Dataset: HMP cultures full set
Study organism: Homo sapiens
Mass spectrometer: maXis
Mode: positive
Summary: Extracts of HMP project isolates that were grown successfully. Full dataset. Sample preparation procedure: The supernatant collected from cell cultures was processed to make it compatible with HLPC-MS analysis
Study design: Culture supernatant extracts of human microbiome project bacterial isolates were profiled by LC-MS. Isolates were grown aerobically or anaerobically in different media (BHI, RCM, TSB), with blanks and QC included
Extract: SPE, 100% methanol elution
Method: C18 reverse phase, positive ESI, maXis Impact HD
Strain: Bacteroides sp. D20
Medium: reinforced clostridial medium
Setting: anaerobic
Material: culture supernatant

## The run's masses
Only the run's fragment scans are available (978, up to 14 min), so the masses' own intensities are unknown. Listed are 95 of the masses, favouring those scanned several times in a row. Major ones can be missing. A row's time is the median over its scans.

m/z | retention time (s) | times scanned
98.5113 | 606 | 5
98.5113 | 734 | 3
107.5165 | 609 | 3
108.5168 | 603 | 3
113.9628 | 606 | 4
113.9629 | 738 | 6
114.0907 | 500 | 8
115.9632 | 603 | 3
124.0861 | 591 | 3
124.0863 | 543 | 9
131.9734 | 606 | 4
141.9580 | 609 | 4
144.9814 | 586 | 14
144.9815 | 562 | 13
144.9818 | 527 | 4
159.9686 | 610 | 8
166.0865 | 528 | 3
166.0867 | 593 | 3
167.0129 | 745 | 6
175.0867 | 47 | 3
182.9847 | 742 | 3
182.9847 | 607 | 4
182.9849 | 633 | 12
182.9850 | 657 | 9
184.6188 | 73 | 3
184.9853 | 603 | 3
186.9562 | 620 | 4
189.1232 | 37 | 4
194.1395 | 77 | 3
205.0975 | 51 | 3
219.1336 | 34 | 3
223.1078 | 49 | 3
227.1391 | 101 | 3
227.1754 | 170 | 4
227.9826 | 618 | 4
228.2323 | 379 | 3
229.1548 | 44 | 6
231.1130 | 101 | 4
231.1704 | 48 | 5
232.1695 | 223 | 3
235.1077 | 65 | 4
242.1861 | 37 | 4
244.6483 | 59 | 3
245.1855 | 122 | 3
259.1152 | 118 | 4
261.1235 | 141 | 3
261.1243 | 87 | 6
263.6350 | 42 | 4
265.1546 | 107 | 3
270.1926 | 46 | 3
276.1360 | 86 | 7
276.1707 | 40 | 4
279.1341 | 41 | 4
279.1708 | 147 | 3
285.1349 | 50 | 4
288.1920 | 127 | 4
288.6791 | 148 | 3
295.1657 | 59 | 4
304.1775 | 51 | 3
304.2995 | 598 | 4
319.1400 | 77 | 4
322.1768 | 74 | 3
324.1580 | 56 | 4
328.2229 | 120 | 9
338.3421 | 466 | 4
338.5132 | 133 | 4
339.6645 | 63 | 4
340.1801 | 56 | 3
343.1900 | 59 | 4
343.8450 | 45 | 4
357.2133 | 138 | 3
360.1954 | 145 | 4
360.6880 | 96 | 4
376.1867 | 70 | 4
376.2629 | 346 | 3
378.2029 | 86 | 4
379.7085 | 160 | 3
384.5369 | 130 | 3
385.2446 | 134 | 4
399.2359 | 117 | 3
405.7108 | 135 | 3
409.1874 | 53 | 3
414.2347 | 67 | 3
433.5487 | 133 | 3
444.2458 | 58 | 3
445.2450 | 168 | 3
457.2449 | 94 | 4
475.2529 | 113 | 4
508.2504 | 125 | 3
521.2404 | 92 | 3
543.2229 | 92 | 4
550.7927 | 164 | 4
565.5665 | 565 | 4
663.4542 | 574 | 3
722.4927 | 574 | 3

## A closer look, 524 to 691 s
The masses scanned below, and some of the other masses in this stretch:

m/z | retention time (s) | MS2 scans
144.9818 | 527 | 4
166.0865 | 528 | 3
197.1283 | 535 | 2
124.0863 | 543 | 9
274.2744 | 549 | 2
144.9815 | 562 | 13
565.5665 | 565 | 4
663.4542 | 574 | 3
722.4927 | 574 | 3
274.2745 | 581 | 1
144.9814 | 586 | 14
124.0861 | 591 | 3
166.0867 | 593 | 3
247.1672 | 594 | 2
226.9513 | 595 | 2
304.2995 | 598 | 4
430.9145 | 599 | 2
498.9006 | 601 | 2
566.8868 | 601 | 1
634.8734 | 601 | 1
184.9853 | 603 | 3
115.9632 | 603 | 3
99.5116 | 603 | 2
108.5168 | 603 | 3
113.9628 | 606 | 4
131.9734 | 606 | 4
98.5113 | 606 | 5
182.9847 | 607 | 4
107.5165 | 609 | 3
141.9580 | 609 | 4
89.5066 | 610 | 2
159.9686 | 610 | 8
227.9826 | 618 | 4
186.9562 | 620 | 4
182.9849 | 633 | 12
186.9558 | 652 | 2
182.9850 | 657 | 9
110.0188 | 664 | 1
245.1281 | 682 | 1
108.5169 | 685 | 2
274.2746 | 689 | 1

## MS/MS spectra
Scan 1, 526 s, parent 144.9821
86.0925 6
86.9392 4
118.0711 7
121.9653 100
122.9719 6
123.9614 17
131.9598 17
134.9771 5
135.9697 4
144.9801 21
Reads as inorganic or metal-containing ion.

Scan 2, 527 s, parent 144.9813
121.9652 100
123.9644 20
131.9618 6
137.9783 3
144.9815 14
Reads as inorganic or metal-containing ion.

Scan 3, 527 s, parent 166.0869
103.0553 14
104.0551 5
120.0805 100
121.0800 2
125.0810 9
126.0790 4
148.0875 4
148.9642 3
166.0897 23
Likely Phenylalanine, NC(Cc1ccccc1)C(=O)O (C9H11NO2, [M+H]+). A better scan would help confirm this.
Ranked candidates for C9H11NO2 [M+H]+: 79% Phenylalanine, NC(Cc1ccccc1)C(=O)O | 21% not listed
Assigned peaks: 120.0805: C8H10N+ phenylalanine immonium

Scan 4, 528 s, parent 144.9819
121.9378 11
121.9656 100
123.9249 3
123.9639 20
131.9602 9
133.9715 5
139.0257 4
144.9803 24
Reads as inorganic or metal-containing ion.

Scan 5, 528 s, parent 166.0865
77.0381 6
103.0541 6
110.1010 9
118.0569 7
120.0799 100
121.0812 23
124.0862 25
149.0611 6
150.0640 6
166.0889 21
Likely Phenylalanine, NC(Cc1ccccc1)C(=O)O (C9H11NO2, [M+H]+).
Ranked candidates for C9H11NO2 [M+H]+: 86% Phenylalanine, NC(Cc1ccccc1)C(=O)O | 14% not listed
Assigned peaks: 77.0381: C6H5+ phenyl | 103.0541: C8H7+ loss of CH5NO2 | 120.0799: C8H10N+ phenylalanine immonium

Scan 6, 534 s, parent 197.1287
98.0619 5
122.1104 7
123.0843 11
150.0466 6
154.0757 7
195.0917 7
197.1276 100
Best ion formula, uncertain: C10H17N2O2+.

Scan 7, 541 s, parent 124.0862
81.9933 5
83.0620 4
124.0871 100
Ion formula C6H10N3+; adduct and structure open. A better scan would help confirm this.

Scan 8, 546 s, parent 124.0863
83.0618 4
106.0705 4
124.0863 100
Ion formula C6H10N3+; adduct and structure open. A better scan would help confirm this.

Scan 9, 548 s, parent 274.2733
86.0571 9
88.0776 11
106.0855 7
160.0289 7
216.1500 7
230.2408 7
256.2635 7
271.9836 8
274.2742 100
Ion formula C16H36NO2+; adduct and structure open.

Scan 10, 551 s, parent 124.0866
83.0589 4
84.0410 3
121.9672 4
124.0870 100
Best ion formula, uncertain: C6H10N3+.

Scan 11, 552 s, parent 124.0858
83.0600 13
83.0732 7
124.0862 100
Ion formula C6H10N3+; adduct and structure open. A better scan would help confirm this.
Assigned peaks: 83.0600: C4H7N2+ loss of C2H3N | 124.0862: precursor

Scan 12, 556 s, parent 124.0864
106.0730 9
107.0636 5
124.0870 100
Ion formula C6H10N3+; adduct and structure open. A better scan would help confirm this.

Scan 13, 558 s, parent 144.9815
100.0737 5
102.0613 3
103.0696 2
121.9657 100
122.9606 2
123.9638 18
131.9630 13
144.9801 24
Reads as inorganic or metal-containing ion.

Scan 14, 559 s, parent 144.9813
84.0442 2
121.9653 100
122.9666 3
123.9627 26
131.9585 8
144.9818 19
Reads as inorganic or metal-containing ion.

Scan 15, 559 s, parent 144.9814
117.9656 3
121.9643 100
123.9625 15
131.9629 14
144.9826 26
Reads as inorganic or metal-containing ion.

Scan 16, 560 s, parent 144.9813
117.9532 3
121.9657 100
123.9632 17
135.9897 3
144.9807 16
Reads as inorganic or metal-containing ion.

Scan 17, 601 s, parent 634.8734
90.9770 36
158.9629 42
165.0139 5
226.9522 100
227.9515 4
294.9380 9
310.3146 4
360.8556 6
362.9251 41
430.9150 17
Reads as salt cluster ion.

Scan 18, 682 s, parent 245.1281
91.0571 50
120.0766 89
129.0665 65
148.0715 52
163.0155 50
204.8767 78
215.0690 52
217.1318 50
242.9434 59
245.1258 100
Ion formula C14H17N2O2+; adduct and structure open. Much of the strong signal is not assigned to this ion.

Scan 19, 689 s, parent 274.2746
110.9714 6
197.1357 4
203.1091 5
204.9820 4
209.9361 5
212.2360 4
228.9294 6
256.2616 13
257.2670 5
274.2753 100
Ion formula C16H36NO2+; adduct and structure open.

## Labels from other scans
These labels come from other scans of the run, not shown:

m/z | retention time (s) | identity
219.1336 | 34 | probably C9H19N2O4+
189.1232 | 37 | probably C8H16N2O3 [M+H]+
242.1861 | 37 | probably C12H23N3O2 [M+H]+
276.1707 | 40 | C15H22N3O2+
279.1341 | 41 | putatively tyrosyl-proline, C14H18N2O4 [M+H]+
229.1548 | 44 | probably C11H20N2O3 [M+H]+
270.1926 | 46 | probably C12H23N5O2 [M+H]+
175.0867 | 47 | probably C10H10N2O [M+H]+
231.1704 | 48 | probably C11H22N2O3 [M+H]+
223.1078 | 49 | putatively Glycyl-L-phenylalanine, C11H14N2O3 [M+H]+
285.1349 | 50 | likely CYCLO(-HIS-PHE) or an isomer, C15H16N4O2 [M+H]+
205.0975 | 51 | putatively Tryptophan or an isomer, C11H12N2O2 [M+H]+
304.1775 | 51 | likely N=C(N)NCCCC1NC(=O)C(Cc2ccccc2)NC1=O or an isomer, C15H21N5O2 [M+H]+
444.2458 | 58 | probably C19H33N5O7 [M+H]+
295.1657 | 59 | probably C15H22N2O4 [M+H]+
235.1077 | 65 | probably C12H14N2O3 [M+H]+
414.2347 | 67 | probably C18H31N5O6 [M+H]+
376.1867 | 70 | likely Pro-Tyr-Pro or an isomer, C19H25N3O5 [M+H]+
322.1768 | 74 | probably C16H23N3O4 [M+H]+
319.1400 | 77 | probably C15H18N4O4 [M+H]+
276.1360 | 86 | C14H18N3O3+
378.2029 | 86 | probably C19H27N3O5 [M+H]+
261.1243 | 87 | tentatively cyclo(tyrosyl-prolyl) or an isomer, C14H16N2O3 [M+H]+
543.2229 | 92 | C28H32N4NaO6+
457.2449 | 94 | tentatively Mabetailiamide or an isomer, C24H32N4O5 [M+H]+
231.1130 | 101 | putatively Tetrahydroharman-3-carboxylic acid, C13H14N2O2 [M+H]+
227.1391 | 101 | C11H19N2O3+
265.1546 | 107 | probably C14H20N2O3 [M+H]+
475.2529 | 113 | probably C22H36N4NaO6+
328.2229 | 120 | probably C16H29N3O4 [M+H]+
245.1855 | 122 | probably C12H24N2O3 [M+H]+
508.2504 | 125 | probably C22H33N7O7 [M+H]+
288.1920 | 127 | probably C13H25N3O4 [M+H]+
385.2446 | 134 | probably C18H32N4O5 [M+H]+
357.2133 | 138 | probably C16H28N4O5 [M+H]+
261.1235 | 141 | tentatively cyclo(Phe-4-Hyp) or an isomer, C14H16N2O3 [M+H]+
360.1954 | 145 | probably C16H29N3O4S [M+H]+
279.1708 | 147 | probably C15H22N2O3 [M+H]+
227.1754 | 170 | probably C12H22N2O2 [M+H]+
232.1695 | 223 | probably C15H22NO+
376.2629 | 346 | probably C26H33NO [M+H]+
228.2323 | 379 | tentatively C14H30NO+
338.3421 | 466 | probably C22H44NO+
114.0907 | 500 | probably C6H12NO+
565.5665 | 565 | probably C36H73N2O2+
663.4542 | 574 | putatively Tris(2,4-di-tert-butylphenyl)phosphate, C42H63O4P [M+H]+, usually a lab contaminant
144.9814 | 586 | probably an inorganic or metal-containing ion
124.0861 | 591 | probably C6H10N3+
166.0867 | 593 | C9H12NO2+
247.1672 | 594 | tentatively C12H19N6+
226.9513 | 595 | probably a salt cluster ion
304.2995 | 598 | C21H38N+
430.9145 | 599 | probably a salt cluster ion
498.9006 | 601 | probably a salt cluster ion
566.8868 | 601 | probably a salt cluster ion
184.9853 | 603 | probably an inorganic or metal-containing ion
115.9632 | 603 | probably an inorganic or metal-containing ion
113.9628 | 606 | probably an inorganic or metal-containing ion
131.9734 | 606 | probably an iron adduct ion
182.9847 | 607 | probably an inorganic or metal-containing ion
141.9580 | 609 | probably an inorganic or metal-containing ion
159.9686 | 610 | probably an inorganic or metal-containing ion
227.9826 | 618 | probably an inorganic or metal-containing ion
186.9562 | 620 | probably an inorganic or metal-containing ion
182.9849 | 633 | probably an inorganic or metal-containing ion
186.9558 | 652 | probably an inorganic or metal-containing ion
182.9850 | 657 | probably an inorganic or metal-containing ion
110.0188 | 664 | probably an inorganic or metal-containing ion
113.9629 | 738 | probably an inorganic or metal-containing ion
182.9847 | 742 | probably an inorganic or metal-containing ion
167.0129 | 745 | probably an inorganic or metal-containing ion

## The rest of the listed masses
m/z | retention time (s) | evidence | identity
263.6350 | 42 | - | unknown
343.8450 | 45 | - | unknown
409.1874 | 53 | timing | probably [2M+H]+ of the molecule that gives 205.0975 (putatively Tryptophan or an isomer)
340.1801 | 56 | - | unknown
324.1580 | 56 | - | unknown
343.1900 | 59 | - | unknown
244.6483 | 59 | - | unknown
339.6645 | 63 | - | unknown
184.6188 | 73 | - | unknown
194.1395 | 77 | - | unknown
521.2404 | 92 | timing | probably [2M+H]+ of the molecule that gives 261.1243 (tentatively cyclo(tyrosyl-prolyl) or an isomer)
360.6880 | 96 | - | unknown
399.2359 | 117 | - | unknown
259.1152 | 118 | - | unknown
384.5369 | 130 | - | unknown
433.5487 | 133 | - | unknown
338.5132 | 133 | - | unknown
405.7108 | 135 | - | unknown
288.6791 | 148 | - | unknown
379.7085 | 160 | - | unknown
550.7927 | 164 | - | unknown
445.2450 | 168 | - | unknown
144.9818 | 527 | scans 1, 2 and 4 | probably an inorganic or metal-containing ion
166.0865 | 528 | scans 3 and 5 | likely Phenylalanine, C9H11NO2 [M+H]+
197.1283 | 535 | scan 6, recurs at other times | tentatively C10H17N2O2+ (perhaps background, or a peak's tail)
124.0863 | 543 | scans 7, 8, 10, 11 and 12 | probably C6H10N3+
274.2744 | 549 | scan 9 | probably C16H36NO2+
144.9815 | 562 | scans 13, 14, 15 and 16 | probably an inorganic or metal-containing ion
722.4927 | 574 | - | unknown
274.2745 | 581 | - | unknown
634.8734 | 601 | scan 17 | probably a salt cluster ion
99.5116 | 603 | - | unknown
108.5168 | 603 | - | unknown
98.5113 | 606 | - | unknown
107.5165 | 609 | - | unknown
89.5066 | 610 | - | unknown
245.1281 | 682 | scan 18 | probably C14H17N2O2+ (the spectrum may be mixed)
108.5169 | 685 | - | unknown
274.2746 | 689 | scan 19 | probably C16H36NO2+
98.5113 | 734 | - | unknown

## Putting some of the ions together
- At 51 s, 2 masses probably come from one molecule, putatively Tryptophan or an isomer (C11H12N2O2): 205.0975 [M+H]+ and 409.1874 [2M+H]+.
- At 87 s, 2 masses probably come from one molecule, tentatively cyclo(tyrosyl-prolyl) or an isomer (C14H16N2O3): 261.1243 [M+H]+ and 521.2404 [2M+H]+.